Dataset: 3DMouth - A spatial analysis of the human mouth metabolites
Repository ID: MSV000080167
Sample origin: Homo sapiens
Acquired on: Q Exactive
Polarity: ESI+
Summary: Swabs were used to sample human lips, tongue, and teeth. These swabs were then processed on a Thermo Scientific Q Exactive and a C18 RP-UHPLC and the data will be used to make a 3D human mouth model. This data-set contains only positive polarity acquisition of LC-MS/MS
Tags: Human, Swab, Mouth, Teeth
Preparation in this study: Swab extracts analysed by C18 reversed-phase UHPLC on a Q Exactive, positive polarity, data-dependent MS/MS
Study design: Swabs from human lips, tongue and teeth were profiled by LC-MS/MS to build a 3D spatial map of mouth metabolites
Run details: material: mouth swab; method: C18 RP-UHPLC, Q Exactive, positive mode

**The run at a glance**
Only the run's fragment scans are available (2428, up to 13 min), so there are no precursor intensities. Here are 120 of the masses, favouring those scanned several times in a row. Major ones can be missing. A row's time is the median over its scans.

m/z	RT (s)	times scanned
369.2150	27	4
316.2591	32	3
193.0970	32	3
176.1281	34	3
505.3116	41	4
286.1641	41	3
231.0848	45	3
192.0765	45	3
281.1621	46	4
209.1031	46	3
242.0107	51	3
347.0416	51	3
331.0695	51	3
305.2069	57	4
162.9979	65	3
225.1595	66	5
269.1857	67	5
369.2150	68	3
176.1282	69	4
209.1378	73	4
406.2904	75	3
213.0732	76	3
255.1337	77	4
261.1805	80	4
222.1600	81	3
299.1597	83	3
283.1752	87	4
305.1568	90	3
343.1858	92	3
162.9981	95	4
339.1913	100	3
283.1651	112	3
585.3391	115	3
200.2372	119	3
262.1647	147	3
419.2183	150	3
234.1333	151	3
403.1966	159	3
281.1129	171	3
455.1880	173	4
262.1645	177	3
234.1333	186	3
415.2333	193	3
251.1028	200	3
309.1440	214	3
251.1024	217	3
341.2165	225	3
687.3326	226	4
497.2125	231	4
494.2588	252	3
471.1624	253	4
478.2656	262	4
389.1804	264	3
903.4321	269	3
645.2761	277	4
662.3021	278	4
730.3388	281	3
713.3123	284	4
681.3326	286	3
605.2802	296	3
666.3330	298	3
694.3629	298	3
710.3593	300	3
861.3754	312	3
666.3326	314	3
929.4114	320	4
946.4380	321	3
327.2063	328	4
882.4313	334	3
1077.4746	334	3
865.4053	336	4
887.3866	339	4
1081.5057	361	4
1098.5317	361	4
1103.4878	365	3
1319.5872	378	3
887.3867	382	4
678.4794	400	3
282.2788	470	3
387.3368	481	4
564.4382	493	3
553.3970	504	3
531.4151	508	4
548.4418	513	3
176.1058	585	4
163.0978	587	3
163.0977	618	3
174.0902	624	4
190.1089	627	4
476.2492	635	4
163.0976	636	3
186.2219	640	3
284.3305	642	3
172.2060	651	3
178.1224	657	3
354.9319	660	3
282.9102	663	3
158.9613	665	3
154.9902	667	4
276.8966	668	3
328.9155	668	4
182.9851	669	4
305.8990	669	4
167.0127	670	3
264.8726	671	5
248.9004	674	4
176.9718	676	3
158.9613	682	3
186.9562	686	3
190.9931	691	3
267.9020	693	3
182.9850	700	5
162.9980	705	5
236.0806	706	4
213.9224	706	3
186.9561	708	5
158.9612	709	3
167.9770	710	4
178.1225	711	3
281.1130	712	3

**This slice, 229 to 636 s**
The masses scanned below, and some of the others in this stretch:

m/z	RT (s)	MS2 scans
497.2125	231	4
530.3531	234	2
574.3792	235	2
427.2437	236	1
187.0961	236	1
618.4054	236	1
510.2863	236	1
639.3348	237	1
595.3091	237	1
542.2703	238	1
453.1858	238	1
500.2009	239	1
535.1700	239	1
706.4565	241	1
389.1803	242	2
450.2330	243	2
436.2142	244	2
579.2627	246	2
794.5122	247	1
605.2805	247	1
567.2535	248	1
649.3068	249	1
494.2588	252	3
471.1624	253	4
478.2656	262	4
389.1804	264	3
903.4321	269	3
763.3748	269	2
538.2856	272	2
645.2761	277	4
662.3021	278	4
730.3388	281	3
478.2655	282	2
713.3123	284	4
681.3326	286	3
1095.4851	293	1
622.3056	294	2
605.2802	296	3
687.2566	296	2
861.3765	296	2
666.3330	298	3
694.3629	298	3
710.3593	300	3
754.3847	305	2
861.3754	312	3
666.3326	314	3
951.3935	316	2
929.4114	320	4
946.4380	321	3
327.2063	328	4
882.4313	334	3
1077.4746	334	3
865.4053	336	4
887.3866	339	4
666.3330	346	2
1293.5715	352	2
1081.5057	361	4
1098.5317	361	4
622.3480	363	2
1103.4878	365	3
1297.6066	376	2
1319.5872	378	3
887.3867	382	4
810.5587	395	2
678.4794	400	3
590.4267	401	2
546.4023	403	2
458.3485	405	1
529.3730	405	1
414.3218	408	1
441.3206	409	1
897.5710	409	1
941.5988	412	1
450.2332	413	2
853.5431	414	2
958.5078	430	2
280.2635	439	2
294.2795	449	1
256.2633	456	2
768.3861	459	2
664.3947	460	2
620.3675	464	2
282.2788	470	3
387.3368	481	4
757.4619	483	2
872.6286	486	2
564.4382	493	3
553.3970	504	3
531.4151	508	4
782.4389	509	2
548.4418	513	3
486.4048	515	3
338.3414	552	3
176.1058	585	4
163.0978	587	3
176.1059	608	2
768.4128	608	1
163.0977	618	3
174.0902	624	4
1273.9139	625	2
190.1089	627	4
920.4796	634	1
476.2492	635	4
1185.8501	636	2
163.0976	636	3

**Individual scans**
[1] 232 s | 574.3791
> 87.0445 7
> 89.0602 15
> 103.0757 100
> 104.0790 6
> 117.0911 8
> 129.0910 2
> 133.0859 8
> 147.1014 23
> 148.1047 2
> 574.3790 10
[M+NH4]+ of C26H52O12; best candidate, uncertain: C=CCOCCOCCOCCOCCOCCOCCOCCOCCOCCOCCOCCOC. Class: Organooxygen compounds.
Possible structures for C26H52O12 [M+NH4]+ (probability):
- C=CCOCCOCCOCCOCCOCCOCCOCCOCCOCCOCCOCCOC (50%)
- COCCOCCOCCOCCOCCOCCOCCOCCOCCOCCOC1CCCCO1 (6%)
- COCCOCCOCCOCCOCCOCCOCCOCCOCCOCCC(=O)OC(C)(C)C (5%)
- other (39%)
Peak formulas, by exact mass:
- 87.0445 C4H7O2+
- 89.0602 C4H9O2+
- 103.0757 C5H11O2+
- 117.0911 C6H13O2+
- 133.0859 C6H13O3+
- 147.1014 C7H15O3+
- 574.3790 precursor

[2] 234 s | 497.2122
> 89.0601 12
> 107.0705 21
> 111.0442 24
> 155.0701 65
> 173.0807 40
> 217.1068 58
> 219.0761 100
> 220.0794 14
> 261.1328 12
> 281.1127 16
Probably not a sample metabolite as such: magnesium adduct ion, MgC17H37N4O9S+.

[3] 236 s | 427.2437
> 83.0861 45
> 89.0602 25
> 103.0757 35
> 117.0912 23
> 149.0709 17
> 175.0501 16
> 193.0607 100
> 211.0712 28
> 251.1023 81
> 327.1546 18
Tentative composition C21H35N2O7+.
Peak formulas, by exact mass:
- 83.0861 C6H11+
- 89.0602 C4H9O2+
- 103.0757 C5H11O2+
- 117.0912 C6H13O2+
- 149.0709 C8H9N2O+
- 175.0501 C9H7N2O2+
- 193.0607 C9H9N2O3+
- 211.0712 C9H11N2O4+
- 251.1023 C12H15N2O4+
- 327.1546 C15H23N2O6+

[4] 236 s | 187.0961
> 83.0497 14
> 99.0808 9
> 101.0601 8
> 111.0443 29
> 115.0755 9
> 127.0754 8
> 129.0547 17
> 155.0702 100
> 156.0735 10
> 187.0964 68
C9H15O4+; most likely C9H14O4 as [M+H]+. No structure assigned.
Peak formulas, by exact mass:
- 83.0497 C5H7O+
- 99.0808 C6H11O+
- 101.0601 C5H9O2+
- 111.0443 C6H7O2+
- 115.0755 C6H11O2+
- 127.0754 C7H11O2+
- 129.0547 C6H9O3+
- 187.0964 precursor

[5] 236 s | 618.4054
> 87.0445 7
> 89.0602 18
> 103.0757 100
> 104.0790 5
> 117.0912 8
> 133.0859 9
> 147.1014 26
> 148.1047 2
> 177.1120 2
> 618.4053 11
[M+NH4]+ of C28H56O13; best candidate, uncertain: C=CCOCCOCCOCCOCCOCCOCCOCCOCCOCCOCCOCCOCCOC. Class: Organooxygen compounds.
Possible structures for C28H56O13 [M+NH4]+ (probability):
- C=CCOCCOCCOCCOCCOCCOCCOCCOCCOCCOCCOCCOCCOC (57%)
- COCCOCCOCCOCCOCCOCCOCCOCCOCCOCCOCCOC1CCCCO1 (5%)
- C=COCCCOCCOCCOCCOCCOCCOCCOCCOCCOCCOCCOCCOC (3%)
- other (35%)
Peak formulas, by exact mass:
- 87.0445 C4H7O2+
- 89.0602 C4H9O2+
- 103.0757 C5H11O2+
- 117.0912 C6H13O2+
- 133.0859 C6H13O3+
- 147.1014 C7H15O3+
- 618.4053 precursor

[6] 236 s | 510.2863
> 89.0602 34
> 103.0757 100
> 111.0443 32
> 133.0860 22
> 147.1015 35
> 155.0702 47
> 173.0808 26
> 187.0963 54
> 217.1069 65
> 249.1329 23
C23H44NO11+; most likely C23H40O11 as [M+NH4]+. No structure assigned. A better scan would help confirm this.
Peak formulas, by exact mass:
- 89.0602 C4H9O2+
- 103.0757 C5H11O2+
- 111.0443 C6H7O2+
- 133.0860 C6H13O3+
- 147.1015 C7H15O3+
- 173.0808 C8H13O4+
- 187.0963 C9H15O4+
- 217.1069 C10H17O5+
- 249.1329 C11H21O6+

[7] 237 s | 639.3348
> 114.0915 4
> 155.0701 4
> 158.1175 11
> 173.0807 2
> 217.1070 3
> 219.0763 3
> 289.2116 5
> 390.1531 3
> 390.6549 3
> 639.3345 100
Elutes with scan 5, and the two masses fit one molecule, C28H56O13, as [M+NH4]+ there and [M+K]+ here. So this ion is probably C28H56KO13+.

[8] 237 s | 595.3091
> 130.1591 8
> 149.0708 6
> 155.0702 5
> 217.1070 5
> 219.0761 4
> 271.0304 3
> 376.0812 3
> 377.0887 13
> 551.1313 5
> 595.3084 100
Comes out with scan 1, and together they fit one molecule, C26H52O12, as [M+NH4]+ there and [M+K]+ here. That would make the ion C26H52KO12+.

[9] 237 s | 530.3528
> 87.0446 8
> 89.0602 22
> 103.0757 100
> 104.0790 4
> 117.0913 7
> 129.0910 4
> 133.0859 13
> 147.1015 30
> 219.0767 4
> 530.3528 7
[M+NH4]+ of C24H48O11; best candidate, uncertain: C=CCOCCOCCOCCOCCOCCOCCOCCOCCOCCOCCOC. Class: Organooxygen compounds.
Possible structures for C24H48O11 [M+NH4]+ (probability):
- C=CCOCCOCCOCCOCCOCCOCCOCCOCCOCCOCCOC (54%)
- C=COCCCOCCOCCOCCOCCOCCOCCOCCOCCOCCOC (3%)
- other (43%)
Peak formulas, by exact mass:
- 87.0446 C4H7O2+
- 89.0602 C4H9O2+
- 103.0757 C5H11O2+
- 117.0913 C6H13O2+
- 133.0859 C6H13O3+
- 147.1015 C7H15O3+
- 530.3528 precursor

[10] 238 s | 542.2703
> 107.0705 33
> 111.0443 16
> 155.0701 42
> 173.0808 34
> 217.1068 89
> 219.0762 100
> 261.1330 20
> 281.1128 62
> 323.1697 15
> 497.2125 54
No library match. Formula: undetermined. Precursor loses C2H7N to 497.2125. Small ions: 107.0705 C4H11O3+.

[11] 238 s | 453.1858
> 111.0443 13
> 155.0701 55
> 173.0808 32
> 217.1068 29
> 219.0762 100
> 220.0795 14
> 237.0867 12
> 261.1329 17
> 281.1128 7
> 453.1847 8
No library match. Tentative formulas, best first: C25H29N2O4S+ 0.19.

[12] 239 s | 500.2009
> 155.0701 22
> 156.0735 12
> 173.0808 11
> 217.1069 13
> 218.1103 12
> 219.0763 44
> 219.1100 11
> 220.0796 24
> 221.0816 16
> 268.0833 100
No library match. Formula: undetermined.

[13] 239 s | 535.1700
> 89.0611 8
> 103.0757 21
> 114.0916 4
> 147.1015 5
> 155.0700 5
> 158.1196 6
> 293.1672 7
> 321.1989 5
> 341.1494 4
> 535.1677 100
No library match. Formula: undetermined. Small ions: 89.0611 C4H9O2+.

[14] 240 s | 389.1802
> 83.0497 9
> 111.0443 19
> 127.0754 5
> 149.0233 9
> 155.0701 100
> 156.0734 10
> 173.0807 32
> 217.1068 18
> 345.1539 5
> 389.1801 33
[M+H]+ of C18H28O9; best candidate, uncertain: 1,4,7,14,17-pentaoxacyclotricosane-8,13,18,23-tetrone, O=C1CCCCC(=O)OCCOC(=O)CCCCC(=O)OCCOCCO1.
Possible structures for C18H28O9 [M+H]+ (probability):
- 1,4,7,14,17-pentaoxacyclotricosane-8,13,18,23-tetrone, O=C1CCCCC(=O)OCCOC(=O)CCCCC(=O)OCCOCCO1 (65%)
- other (35%)
Peak formulas, by exact mass:
- 83.0497 C5H7O+
- 111.0443 C6H7O2+
- 127.0754 C7H11O2+
- 149.0233 C8H5O3+
- 173.0807 C8H13O4+
- 217.1068 C10H17O5+
- 345.1539 C16H25O8+
- 389.1801 precursor

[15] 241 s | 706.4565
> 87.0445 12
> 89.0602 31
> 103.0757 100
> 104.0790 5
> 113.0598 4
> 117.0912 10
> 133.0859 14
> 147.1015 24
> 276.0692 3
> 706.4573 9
Tentative composition C32H68NO15+.
Peak formulas, by exact mass:
- 87.0445 C4H7O2+
- 89.0602 C4H9O2+
- 103.0757 C5H11O2+
- 117.0912 C6H13O2+
- 133.0859 C6H13O3+
- 147.1015 C7H15O3+
- 706.4573 precursor

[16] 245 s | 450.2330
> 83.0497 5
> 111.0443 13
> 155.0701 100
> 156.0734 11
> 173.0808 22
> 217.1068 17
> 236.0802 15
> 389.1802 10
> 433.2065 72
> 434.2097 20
Likely 1,4,7,14,17,20-hexaoxacyclohexacosane-8,13,21,26-tetrone, O=C1CCCCC(=O)OCCOCCOC(=O)CCCCC(=O)OCCOCCO1 (C20H32O10, [M+NH4]+). Class: Carboxylic acids and derivatives.
Possible structures for C20H32O10 [M+NH4]+ (probability):
- 1,4,7,14,17,20-hexaoxacyclohexacosane-8,13,21,26-tetrone, O=C1CCCCC(=O)OCCOCCOC(=O)CCCCC(=O)OCCOCCO1 (74%)
- other (26%)
Peak formulas, by exact mass:
- 83.0497 C5H7O+
- 111.0443 C6H7O2+
- 173.0808 C8H13O4+
- 217.1068 C10H17O5+
- 389.1802 C18H29O9+
- 433.2065 C20H33O10+

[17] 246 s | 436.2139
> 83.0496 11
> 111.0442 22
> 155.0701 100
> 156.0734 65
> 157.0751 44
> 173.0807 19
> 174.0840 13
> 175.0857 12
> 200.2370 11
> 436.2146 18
Probably not a sample metabolite as such: magnesium adduct ion, MgC16H34N3O9+.

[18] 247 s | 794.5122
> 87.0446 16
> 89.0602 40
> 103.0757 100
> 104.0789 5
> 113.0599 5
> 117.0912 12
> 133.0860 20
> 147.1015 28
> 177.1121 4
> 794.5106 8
Tentative composition C36H76NO17+.
Possible structures for C36H72O17 [M+NH4]+ (probability):
- C=CCOCCOCCOCCOCCOCCOCCOCCOCCOCCOCCOCCOCCOCCOCCOCCOCCOC (39%)
- C=COCCCOCCOCCOCCOCCOCCOCCOCCOCCOCCOCCOCCOCCOCCOCCOCCOC (6%)
- other (55%)
Peak formulas, by exact mass:
- 87.0446 C4H7O2+
- 89.0602 C4H9O2+
- 103.0757 C5H11O2+
- 113.0599 C6H9O2+
- 117.0912 C6H13O2+
- 133.0860 C6H13O3+
- 147.1015 C7H15O3+
- 177.1121 C8H17O4+
- 794.5106 precursor

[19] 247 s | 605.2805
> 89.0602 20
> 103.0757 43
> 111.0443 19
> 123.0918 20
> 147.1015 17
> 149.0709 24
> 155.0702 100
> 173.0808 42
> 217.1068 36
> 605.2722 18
Tentative composition C28H45O14+. A better scan would help confirm this.
Peak formulas, by exact mass:
- 89.0602 C4H9O2+
- 103.0757 C5H11O2+
- 111.0443 C6H7O2+
- 147.1015 C7H15O3+
- 173.0808 C8H13O4+
- 217.1068 C10H17O5+

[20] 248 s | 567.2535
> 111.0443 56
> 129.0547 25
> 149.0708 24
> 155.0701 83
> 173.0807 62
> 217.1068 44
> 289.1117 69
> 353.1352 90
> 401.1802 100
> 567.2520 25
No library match. Tentative formulas, best first: C27H39N2O11+ 0.24.

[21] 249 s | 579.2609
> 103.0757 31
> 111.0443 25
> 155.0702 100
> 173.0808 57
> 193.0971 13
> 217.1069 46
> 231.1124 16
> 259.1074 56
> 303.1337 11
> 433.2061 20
Tentative composition C26H43O14+. Another ion of the same compound would help confirm this.
Peak formulas, by exact mass:
- 103.0757 C5H11O2+
- 111.0443 C6H7O2+
- 173.0808 C8H13O4+
- 217.1069 C10H17O5+
- 433.2061 C20H33O10+

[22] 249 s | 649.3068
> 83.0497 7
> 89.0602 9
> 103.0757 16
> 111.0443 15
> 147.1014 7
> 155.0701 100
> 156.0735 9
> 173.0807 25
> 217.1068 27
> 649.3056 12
Tentative composition C30H49O15+.
Possible structures for C30H48O15 [M+H]+ (probability):
- O=C1CCCCC(=O)OCCOCCOC(=O)CCCCC(=O)OCCOCCOC(=O)CCCCC(=O)OCCOCCO1 (in silico) (22%)
- other (78%)
Peak formulas, by exact mass:
- 83.0497 C5H7O+
- 89.0602 C4H9O2+
- 103.0757 C5H11O2+
- 111.0443 C6H7O2+
- 147.1014 C7H15O3+
- 173.0807 C8H13O4+
- 217.1068 C10H17O5+
- 649.3056 precursor

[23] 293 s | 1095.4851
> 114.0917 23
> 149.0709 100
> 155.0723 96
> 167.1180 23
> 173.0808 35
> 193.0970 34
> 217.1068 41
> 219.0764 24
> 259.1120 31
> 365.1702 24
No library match. Formula: undetermined.

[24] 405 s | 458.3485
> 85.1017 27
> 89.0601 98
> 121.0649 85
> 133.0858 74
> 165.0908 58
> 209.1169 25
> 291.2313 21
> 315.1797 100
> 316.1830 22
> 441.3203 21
C25H48NO6+; most likely C25H44O6 as [M+NH4]+. No structure assigned. Class: Benzene and substituted derivatives.
Possible structures for C25H44O6 [M+NH4]+ (probability):
- CCCCCCC(C)(C)c1ccc(OCCOCCOCCOCCOCCO)cc1 (28%)
- CCCCCCCCCc1ccc(OCCOCCOCCOCCOCCO)cc1 (14%)
- other (58%)
Peak formulas, by exact mass:
- 85.1017 C6H13+
- 121.0649 C8H9O+
- 165.0908 C10H13O2+
- 209.1169 C12H17O3+
- 315.1797 C16H27O6+
- 441.3203 C25H45O6+

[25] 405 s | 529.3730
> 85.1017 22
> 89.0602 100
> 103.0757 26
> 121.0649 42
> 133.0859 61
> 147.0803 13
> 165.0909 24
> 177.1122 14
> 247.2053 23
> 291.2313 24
C29H53O8+; most likely C29H52O8 as [M+H]+. No structure assigned.
Possible structures for C29H52O8 [M+H]+ (probability):
- CCCCCCCCCc1ccc(OCCOCCOCCOCCOCCOCCOCCO)cc1 (22%)
- CCCCCCC(C)(C)c1ccc(OCCOCCOCCOCCOCCOCCOCCO)cc1 (15%)
- other (63%)
Peak formulas, by exact mass:
- 85.1017 C6H13+
- 103.0757 C5H11O2+
- 121.0649 C8H9O+
- 147.0803 C10H11O+
- 165.0909 C10H13O2+
- 247.2053 C17H27O+
- 291.2313 C19H31O2+

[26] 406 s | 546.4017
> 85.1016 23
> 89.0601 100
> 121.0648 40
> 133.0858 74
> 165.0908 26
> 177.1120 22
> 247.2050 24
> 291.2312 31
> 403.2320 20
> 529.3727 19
Elutes with scan 25, and together they fit one molecule, C29H52O8, as [M+H]+ there and [M+NH4]+ here. [M+NH4]+ of C29H52O8; a weak lead is CCCCCCCCCc1ccc(OCCOCCOCCOCCOCCOCCOCCO)cc1 or something close to it. Class: Benzene and substituted derivatives.
Possible structures for C29H52O8 [M+NH4]+ (probability):
- CCCCCCCCCc1ccc(OCCOCCOCCOCCOCCOCCOCCO)cc1 (22%)
- CCCCCCC(C)(C)c1ccc(OCCOCCOCCOCCOCCOCCOCCO)cc1 (18%)
- other (60%)
Peak formulas, by exact mass:
- 85.1016 C6H13+
- 121.0648 C8H9O+
- 165.0908 C10H13O2+
- 247.2050 C17H27O+
- 291.2312 C19H31O2+
- 403.2320 C20H35O8+
- 529.3727 C29H53O8+

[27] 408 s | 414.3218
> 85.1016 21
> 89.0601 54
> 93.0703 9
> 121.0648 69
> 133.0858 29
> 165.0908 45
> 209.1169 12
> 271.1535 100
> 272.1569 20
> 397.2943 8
C23H44NO5+; most likely C23H40O5 as [M+NH4]+. No structure assigned.
Peak formulas, by exact mass:
- 85.1016 C6H13+
- 93.0703 C7H9+
- 121.0648 C8H9O+
- 165.0908 C10H13O2+
- 209.1169 C12H17O3+
- 271.1535 C14H23O5+
- 397.2943 C23H41O5+

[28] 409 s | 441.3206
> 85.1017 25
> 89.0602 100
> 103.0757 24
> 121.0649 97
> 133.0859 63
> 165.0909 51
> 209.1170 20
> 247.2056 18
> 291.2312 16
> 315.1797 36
Appears at about the same time as scan 24, and together they fit one molecule, C25H44O6, as [M+NH4]+ there and [M+H]+ here. So this ion is probably C25H45O6+.
Possible structures for C25H44O6 [M+H]+ (probability):
- CCCCCCC(C)(C)c1ccc(OCCOCCOCCOCCOCCO)cc1 (23%)
- CCCCCCCCCc1ccc(OCCOCCOCCOCCOCCO)cc1 (22%)
- other (55%)
Peak formulas, by exact mass:
- 85.1017 C6H13+
- 103.0757 C5H11O2+
- 121.0649 C8H9O+
- 165.0909 C10H13O2+
- 209.1170 C12H17O3+
- 247.2056 C17H27O+
- 291.2312 C19H31O2+
- 315.1797 C16H27O6+

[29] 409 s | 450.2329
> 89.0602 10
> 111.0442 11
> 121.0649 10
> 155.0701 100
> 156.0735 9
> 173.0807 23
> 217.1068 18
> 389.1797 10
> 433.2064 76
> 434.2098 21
Likely 1,4,7,14,17,20-hexaoxacyclohexacosane-8,13,21,26-tetrone, O=C1CCCCC(=O)OCCOCCOC(=O)CCCCC(=O)OCCOCCO1 (C20H32O10, [M+NH4]+). Class: Carboxylic acids and derivatives.
Possible structures for C20H32O10 [M+NH4]+ (probability):
- 1,4,7,14,17,20-hexaoxacyclohexacosane-8,13,21,26-tetrone, O=C1CCCCC(=O)OCCOCCOC(=O)CCCCC(=O)OCCOCCO1 (73%)
- other (27%)
Peak formulas, by exact mass:
- 89.0602 C4H9O2+
- 111.0442 C6H7O2+
- 121.0649 C8H9O+
- 173.0807 C8H13O4+
- 217.1068 C10H17O5+
- 389.1797 C18H29O9+
- 433.2064 C20H33O10+

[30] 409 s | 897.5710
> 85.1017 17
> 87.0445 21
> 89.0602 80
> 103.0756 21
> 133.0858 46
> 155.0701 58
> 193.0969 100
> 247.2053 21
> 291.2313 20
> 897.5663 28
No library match. Formula: undetermined. Small ions: 89.0602 C4H9O2+, 87.0445 C4H7O2+, 85.1017 C6H13+.

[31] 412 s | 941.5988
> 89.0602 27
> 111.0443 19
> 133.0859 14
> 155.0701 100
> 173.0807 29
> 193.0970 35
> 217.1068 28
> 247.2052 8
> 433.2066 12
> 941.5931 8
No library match. Formula: undetermined. Small ions: 89.0602 C4H9O2+.

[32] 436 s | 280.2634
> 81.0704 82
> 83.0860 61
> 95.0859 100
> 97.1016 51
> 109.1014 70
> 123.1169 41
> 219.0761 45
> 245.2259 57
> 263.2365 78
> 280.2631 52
Probably FA 18:2 amide, C18H33NO, as [M+H]+.
Peak formulas, by exact mass:
- 81.0704 C6H9+
- 83.0860 C6H11+
- 95.0859 C7H11+
- 97.1016 C7H13+
- 109.1014 C8H13+
- 123.1169 C9H15+
- 245.2259 C18H29+
- 263.2365 C18H31O+
- 280.2631 precursor

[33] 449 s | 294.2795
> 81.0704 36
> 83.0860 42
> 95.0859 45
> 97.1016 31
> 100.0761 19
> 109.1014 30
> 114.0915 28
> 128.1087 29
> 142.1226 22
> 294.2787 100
Probably FA 18:2 amide of methylamine, C19H35NO, as [M+H]+.
Peak formulas, by exact mass:
- 81.0704 C6H9+
- 83.0860 C6H11+
- 95.0859 C7H11+
- 97.1016 C7H13+
- 100.0761 C5H10NO+
- 109.1014 C8H13+
- 114.0915 C6H12NO+
- 128.1087 C7H14NO+
- 142.1226 C8H16NO+
- 294.2787 precursor

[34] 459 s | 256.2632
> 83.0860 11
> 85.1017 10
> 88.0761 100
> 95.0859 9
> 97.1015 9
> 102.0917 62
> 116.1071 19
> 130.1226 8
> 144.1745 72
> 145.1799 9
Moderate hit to Palmitamide, C(CCCCCCC)CCCCCCCC(N)=O; C16H33NO as [M+H]+. The formula is firmer than the structure. Chain isomers are possible. Compound class: Lipids and lipid-like molecules / Fatty Acyls.
Peak formulas, by exact mass:
- 83.0860 C6H11+
- 85.1017 C6H13+
- 88.0761 C4H10NO+
- 95.0859 C7H11+
- 97.1015 C7H13+
- 102.0917 C5H12NO+
- 116.1071 C6H14NO+
- 130.1226 C7H16NO+

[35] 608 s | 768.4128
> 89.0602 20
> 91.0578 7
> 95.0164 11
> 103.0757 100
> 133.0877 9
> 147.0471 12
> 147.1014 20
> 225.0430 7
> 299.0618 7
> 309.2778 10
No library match. Formula: undetermined. Small ions: 89.0602 C4H9O2+.

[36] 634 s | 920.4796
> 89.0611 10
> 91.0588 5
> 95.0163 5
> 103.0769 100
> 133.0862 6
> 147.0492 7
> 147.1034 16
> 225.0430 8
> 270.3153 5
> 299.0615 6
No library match. Formula: undetermined. Small ions: 103.0769 C5H11O2+, 89.0611 C4H9O2+.

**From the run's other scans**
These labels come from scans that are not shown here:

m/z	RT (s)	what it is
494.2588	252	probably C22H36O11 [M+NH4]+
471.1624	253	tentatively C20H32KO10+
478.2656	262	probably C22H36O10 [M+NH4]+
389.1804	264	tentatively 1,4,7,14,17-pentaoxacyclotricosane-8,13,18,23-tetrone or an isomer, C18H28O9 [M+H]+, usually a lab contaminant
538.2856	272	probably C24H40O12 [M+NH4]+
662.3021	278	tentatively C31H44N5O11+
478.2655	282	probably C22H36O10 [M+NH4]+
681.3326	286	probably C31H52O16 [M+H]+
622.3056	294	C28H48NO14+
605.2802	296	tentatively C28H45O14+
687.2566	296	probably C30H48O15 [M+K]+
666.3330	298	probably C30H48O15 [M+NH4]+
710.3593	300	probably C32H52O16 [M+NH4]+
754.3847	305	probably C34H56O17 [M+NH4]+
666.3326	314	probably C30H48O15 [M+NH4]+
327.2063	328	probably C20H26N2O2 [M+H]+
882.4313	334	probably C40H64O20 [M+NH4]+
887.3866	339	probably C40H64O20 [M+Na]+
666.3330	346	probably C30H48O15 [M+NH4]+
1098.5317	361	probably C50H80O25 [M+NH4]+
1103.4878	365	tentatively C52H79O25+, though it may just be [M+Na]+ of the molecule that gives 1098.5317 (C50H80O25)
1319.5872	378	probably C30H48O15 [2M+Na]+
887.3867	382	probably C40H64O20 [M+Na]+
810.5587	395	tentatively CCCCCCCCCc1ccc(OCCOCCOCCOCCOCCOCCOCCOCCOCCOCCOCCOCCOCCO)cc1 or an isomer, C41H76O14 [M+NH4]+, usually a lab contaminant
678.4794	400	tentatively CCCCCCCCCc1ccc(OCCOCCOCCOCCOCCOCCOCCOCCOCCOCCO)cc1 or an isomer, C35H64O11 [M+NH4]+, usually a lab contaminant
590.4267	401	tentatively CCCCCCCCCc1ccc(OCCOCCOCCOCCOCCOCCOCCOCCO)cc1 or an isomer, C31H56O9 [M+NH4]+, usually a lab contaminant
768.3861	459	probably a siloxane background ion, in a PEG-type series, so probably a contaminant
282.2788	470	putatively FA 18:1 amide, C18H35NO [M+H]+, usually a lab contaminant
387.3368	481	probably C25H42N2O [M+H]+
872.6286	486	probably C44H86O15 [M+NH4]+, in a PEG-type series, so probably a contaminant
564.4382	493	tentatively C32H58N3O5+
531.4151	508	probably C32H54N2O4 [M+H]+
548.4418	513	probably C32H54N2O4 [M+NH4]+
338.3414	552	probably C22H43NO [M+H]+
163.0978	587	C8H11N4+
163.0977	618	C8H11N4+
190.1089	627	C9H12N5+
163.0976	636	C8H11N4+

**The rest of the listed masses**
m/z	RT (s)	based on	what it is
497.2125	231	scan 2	probably a magnesium adduct ion
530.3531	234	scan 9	tentatively C=CCOCCOCCOCCOCCOCCOCCOCCOCCOCCOCCOC, C24H48O11 [M+NH4]+, usually a lab contaminant
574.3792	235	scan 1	tentatively C=CCOCCOCCOCCOCCOCCOCCOCCOCCOCCOCCOCCOC, C26H52O12 [M+NH4]+, usually a lab contaminant
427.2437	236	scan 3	tentatively C21H35N2O7+
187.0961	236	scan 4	probably C9H14O4 [M+H]+
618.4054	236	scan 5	tentatively C=CCOCCOCCOCCOCCOCCOCCOCCOCCOCCOCCOCCOCCOC, C28H56O13 [M+NH4]+, usually a lab contaminant
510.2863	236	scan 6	probably C23H40O11 [M+NH4]+
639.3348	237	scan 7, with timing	probably [M+K]+ of the molecule that gives 618.4054 (tentatively C=CCOCCOCCOCCOCCOCCOCCOCCOCCOCCOCCOCCOCCOC), usually a lab contaminant
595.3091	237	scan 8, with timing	probably [M+K]+ of the molecule that gives 574.3792 (tentatively C=CCOCCOCCOCCOCCOCCOCCOCCOCCOCCOCCOCCOC), usually a lab contaminant
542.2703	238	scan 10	unassigned
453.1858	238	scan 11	unassigned
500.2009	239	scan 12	unassigned
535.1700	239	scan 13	unassigned
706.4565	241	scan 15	tentatively C32H68NO15+, in a PEG-type series, so probably a contaminant
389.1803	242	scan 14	tentatively 1,4,7,14,17-pentaoxacyclotricosane-8,13,18,23-tetrone, C18H28O9 [M+H]+, usually a lab contaminant
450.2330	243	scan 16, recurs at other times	likely 1,4,7,14,17,20-hexaoxacyclohexacosane-8,13,21,26-tetrone, C20H32O10 [M+NH4]+, usually a lab contaminant (perhaps background, or a peak's tail)
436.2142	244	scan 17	probably a magnesium adduct ion
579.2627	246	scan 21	tentatively C26H43O14+
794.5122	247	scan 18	tentatively C36H76NO17+, in a PEG-type series, so probably a contaminant
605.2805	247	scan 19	tentatively C28H45O14+
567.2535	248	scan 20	unassigned
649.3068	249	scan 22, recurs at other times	tentatively C30H49O15+ (perhaps background, or a peak's tail)
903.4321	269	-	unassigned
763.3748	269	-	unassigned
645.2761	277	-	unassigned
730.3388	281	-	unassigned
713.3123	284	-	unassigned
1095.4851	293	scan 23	unassigned
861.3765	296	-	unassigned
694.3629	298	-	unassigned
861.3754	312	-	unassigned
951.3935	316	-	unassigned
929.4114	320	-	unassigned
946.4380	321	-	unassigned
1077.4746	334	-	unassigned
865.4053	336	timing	probably [M+H]+ of the molecule that gives 882.4313 (C40H64O20)
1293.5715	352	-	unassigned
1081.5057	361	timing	probably [M+H]+ of the molecule that gives 1098.5317 (C50H80O25)
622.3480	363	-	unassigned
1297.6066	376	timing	probably [2M+H]+ of the molecule that gives 1319.5872 (C30H48O15)
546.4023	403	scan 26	tentatively CCCCCCCCCc1ccc(OCCOCCOCCOCCOCCOCCOCCO)cc1 or an isomer, C29H52O8 [M+NH4]+, usually a lab contaminant
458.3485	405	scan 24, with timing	probably [M+NH4]+ of the molecule that gives 441.3206 (C25H44O6)
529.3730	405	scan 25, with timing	probably [M+H]+ of the molecule that gives 546.4023 (tentatively CCCCCCCCCc1ccc(OCCOCCOCCOCCOCCOCCOCCO)cc1 or an isomer), usually a lab contaminant
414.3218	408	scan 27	probably C23H40O5 [M+NH4]+, in a PEG-type series, so probably a contaminant
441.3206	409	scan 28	probably C25H44O6 [M+H]+
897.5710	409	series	likely a PEG-type polymer or detergent, in a series with steps of C2H4O
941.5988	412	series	likely a PEG-type polymer or detergent, in a series with steps of C2H4O
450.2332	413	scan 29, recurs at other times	likely 1,4,7,14,17,20-hexaoxacyclohexacosane-8,13,21,26-tetrone, C20H32O10 [M+NH4]+, usually a lab contaminant (perhaps background, or a peak's tail)
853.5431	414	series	likely a PEG-type polymer or detergent, in a series with steps of C2H4O
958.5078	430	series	likely a PEG-type polymer or detergent, in a series with steps of C2H4O
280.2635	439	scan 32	likely FA 18:2 amide, C18H33NO [M+H]+
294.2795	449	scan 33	likely FA 18:2 amide of methylamine, C19H35NO [M+H]+
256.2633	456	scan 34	tentatively Palmitamide or an isomer, C16H33NO [M+H]+, usually a lab contaminant
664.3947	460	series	likely a PEG-type polymer or detergent, in a series with steps of C2H4O
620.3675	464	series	likely a PEG-type polymer or detergent, in a series with steps of C2H4O
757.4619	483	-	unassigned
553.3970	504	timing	probably [M+Na]+ of the molecule that gives 531.4151 (C32H54N2O4)
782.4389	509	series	likely a PEG-type polymer or detergent, in a series with steps of C2H4O
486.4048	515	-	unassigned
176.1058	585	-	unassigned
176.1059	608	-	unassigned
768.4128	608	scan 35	unassigned
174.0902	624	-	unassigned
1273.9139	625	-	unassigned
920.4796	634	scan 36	unassigned
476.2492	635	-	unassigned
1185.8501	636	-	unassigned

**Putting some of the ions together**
- At 235 s, 2 masses probably come from one molecule, tentatively C=CCOCCOCCOCCOCCOCCOCCOCCOCCOCCOCCOCCOC (C26H52O12), usually a lab contaminant: 574.3792 [M+NH4]+ and 595.3091 [M+K]+.
- At 236 s, 2 masses probably come from one molecule, tentatively C=CCOCCOCCOCCOCCOCCOCCOCCOCCOCCOCCOCCOCCOC (C28H56O13), usually a lab contaminant: 618.4054 [M+NH4]+ and 639.3348 [M+K]+.
- At 334 s, 2 masses probably come from one molecule, C40H64O20: 882.4313 [M+NH4]+ and 865.4053 [M+H]+.
- At 361 s, 2 masses probably come from one molecule, C50H80O25: 1098.5317 [M+NH4]+ and 1081.5057 [M+H]+.
- At 378 s, 2 masses probably come from one molecule, C30H48O15: 1319.5872 [2M+Na]+ and 1297.6066 [2M+H]+.
- At 403 s, 2 masses probably come from one molecule, tentatively CCCCCCCCCc1ccc(OCCOCCOCCOCCOCCOCCOCCO)cc1 or an isomer (C29H52O8), usually a lab contaminant: 546.4023 [M+NH4]+ and 529.3730 [M+H]+.
- At 409 s, 2 masses probably come from one molecule, C25H44O6: 441.3206 [M+H]+ and 458.3485 [M+NH4]+.
- At 508 s, 2 masses probably come from one molecule, C32H54N2O4: 531.4151 [M+H]+ and 553.3970 [M+Na]+.